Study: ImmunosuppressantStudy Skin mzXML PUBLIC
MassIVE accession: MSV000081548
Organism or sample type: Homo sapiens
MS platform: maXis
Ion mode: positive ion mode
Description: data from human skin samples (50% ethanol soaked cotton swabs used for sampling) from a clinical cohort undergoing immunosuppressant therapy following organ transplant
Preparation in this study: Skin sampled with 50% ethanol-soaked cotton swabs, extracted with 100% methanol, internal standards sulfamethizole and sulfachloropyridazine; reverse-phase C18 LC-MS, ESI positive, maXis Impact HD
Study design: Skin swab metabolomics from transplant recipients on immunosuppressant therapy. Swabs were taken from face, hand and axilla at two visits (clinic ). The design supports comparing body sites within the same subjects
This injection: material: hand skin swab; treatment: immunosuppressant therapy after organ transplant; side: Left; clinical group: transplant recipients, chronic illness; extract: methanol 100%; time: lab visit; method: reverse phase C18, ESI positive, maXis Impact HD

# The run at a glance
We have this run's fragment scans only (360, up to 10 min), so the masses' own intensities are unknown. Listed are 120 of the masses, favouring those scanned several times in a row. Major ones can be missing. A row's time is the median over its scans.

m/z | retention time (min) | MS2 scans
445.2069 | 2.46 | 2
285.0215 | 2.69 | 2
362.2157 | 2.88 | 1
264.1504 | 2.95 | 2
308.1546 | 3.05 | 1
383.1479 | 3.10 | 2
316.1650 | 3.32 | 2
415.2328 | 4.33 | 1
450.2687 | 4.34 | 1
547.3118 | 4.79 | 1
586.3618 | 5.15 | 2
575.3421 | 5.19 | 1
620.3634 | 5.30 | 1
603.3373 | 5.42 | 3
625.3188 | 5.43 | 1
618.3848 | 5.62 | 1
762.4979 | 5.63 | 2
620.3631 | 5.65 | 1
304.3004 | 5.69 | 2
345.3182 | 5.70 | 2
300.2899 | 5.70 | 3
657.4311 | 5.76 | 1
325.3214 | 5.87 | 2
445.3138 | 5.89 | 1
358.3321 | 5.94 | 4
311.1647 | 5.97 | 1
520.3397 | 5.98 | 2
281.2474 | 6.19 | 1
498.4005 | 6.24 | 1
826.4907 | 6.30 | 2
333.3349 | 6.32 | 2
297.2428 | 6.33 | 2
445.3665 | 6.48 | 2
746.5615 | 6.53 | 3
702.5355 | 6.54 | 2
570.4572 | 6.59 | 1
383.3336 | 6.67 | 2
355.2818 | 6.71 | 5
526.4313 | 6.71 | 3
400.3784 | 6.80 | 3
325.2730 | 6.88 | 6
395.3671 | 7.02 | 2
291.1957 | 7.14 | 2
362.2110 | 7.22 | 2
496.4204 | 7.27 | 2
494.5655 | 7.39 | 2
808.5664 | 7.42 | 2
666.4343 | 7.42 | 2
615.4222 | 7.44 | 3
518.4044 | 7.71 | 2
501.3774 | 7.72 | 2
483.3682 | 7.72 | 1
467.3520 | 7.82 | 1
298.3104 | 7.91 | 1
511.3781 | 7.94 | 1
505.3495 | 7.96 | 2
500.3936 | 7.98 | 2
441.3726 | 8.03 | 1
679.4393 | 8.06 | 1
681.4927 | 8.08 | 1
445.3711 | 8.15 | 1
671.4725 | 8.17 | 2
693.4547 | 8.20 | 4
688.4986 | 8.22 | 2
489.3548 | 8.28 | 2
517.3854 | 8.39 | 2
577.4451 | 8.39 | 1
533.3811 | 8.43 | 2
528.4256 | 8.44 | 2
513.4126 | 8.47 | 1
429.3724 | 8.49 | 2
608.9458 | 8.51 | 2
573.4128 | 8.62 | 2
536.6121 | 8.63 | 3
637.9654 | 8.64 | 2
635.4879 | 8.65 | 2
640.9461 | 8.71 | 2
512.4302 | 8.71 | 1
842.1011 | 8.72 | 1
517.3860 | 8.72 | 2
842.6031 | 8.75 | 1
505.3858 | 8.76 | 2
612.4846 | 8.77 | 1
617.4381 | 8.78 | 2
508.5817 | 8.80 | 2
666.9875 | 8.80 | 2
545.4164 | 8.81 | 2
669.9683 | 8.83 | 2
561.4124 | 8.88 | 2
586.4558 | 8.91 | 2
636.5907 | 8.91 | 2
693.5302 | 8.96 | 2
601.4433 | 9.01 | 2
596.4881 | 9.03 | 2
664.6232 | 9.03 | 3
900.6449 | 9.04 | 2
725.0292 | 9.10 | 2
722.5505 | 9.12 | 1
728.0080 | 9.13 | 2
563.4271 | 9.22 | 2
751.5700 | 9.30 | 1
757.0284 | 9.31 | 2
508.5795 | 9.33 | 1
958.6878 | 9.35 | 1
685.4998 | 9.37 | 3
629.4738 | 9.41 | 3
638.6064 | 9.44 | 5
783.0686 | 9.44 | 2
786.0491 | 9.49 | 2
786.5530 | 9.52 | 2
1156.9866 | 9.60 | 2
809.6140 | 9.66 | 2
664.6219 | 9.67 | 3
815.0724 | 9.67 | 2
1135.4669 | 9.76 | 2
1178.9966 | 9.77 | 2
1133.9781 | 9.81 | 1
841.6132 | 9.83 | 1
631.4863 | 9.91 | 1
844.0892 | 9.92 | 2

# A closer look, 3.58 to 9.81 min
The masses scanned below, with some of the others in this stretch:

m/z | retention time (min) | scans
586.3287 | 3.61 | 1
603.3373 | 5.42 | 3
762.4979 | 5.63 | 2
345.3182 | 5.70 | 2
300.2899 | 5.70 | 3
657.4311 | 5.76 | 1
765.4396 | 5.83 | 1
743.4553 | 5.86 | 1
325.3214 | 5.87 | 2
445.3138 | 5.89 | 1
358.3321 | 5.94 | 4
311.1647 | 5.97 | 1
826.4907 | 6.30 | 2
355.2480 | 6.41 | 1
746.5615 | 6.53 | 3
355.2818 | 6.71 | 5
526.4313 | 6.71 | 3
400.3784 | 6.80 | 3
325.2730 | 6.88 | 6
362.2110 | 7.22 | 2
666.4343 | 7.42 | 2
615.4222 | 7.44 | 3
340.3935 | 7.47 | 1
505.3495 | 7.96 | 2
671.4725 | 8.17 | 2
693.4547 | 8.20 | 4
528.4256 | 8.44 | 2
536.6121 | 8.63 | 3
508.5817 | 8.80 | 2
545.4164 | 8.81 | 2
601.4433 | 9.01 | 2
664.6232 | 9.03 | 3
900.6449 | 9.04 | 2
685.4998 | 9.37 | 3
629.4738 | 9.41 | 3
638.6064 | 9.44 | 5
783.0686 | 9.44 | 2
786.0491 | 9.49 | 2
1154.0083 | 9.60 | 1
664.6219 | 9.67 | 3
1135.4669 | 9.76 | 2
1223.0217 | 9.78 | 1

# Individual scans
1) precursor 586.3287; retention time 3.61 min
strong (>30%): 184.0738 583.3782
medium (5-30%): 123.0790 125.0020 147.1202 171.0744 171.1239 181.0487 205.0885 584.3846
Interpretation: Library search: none. Formula: undetermined.

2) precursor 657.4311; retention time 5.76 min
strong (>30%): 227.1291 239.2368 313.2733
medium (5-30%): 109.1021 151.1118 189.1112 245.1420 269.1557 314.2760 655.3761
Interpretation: Best ion formula, uncertain: C30H57N8O8+. This spectrum alone may not be enough to confirm it.
Peak assignments: m/z 313.2733 C19H37O3+; m/z 269.1557 C7H21N6O5+; m/z 245.1420 C15H19NO2+•; m/z 239.2368 C16H31O+; m/z 151.1118 C10H15O+; m/z 109.1021 C8H13+

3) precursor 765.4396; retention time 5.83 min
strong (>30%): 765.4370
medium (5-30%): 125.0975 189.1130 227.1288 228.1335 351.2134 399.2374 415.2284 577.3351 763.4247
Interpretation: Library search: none. Formula: undetermined.

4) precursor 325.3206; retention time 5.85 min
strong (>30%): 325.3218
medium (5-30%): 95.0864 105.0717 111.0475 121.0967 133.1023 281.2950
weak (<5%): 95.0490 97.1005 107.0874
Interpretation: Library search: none. Formula: undetermined. Fragments with one fitting formula: 121.0967 C4H13N2O2+, 97.1005 C7H13+, 95.0864 C7H11+.

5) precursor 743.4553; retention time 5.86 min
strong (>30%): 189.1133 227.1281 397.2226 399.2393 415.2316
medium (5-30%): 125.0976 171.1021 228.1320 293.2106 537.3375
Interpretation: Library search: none. Formula: undetermined. Fragments with one fitting formula: 171.1021 C9H15O3+.

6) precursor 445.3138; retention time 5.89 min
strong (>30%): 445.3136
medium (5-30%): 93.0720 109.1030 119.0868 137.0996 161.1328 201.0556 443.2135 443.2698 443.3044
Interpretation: Best ion formula, uncertain: C22H46NaO7+. This ion alone may not settle the call.

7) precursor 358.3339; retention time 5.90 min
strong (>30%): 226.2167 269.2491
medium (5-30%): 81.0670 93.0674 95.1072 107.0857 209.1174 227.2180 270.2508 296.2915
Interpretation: Best ion formula, uncertain: C21H44NO3+. This scan alone may not settle the call.
Peak assignments: m/z 269.2491 C17H33O2+ (loss of C4H11NO); m/z 226.2167 C14H28NO+ (loss of C7H16O2); m/z 107.0857 C8H11+

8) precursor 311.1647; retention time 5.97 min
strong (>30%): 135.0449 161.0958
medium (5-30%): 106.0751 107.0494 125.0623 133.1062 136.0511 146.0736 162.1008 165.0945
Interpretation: Tentatively Avobenzone, COc1ccc(C(=O)CC(=O)c2ccc(C(C)(C)C)cc2)cc1 (C20H22O3, [M+H]+). Class: Linear 1,3-diarylpropanoids.
Ranked candidates for C20H22O3 [M+H]+: Avobenzone, COc1ccc(C(=O)CC(=O)c2ccc(C(C)(C)C)cc2)cc1 (58%); 1-(3-tert-butylphenyl)-3-(4-methoxyphenyl)propane-1,3-dione, COc1ccc(C(=O)CC(=O)c2cccc(C(C)(C)C)c2)cc1 (6%); other (36%)
Peak assignments: m/z 161.0958 C11H13O+ (loss of C9H10O2); m/z 146.0736 C10H10O+•; m/z 135.0449 C8H7O2+ (loss of C12H16O); m/z 107.0494 C7H7O+

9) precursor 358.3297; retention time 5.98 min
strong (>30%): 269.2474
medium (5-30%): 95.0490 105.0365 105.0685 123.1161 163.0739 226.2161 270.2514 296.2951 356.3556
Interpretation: The ion is C21H44NO3+. This scan alone may not settle the call.
Peak assignments: m/z 296.2951 C19H38NO+ (loss of C2H6O2); m/z 269.2474 C17H33O2+ (loss of C4H11NO); m/z 226.2161 C14H28NO+ (loss of C7H16O2); m/z 123.1161 C9H15+; m/z 95.0490 C6H7O+

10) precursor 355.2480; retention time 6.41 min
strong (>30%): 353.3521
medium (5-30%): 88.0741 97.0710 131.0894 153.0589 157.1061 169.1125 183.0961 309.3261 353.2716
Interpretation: Best ion formula, uncertain: C20H35O5+. Much of the strong signal is not assigned to this ion.

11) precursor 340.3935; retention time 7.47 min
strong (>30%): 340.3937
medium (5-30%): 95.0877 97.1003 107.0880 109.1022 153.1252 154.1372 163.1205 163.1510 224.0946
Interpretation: Best ion formula, uncertain: C23H50N+.

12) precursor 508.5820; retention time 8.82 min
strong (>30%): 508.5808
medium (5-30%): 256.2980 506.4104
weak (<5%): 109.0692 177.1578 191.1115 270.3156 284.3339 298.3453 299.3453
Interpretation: Best ion formula, uncertain: C35H74N+. This scan alone may not settle the call.

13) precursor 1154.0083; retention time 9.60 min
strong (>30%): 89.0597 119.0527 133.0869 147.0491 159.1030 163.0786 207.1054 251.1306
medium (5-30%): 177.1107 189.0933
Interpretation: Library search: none. Formula: undetermined. Fragments with one fitting formula: 133.0869 C6H13O3+, 89.0597 C4H9O2+. Commonly read as 133.0869 (polyethylene glycol unit), 89.0597 (polyethylene glycol unit), though other structures fit.

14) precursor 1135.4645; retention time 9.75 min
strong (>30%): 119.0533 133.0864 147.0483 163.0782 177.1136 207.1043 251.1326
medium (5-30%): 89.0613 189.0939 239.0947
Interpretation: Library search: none. Formula: undetermined. Fragments with one fitting formula: 133.0864 C6H13O3+. Commonly read as 133.0864 (polyethylene glycol unit), though other structures fit.

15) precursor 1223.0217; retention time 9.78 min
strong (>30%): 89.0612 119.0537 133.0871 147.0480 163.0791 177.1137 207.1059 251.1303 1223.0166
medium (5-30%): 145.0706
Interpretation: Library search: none. Formula: undetermined.

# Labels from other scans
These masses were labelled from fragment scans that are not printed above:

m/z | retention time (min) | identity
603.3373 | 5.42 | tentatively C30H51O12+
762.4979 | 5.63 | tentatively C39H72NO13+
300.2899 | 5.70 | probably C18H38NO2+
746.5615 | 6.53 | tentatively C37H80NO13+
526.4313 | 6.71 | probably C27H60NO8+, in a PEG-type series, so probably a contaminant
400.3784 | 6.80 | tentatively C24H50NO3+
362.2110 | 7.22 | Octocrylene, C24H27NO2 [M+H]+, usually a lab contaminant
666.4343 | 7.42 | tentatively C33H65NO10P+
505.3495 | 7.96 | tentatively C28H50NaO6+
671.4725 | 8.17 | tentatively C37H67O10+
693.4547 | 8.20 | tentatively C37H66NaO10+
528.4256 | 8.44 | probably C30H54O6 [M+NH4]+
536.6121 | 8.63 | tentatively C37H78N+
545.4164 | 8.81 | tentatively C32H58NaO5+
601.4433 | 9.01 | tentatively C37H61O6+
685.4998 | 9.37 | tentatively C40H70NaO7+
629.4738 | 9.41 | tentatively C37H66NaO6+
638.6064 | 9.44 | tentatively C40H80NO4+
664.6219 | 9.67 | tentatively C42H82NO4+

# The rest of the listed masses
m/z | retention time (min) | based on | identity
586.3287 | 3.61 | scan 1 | unassigned
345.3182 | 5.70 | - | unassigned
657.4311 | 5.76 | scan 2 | tentatively C30H57N8O8+
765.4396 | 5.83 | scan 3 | unassigned
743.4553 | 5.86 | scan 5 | unassigned
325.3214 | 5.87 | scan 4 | unassigned
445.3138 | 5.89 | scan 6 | tentatively C22H46NaO7+
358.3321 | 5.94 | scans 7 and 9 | tentatively C21H44NO3+
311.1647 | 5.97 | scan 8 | tentatively Avobenzone, C20H22O3 [M+H]+
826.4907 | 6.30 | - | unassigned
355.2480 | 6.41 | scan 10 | tentatively C20H35O5+ (the spectrum may be mixed)
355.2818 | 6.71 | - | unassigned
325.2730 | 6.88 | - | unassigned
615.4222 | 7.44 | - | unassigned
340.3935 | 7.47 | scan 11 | tentatively C23H50N+
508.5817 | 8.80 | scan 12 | tentatively C35H74N+
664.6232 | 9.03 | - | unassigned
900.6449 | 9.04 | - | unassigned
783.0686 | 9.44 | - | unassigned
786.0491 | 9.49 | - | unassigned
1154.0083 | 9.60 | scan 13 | unassigned
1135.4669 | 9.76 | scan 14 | unassigned
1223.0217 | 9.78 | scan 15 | unassigned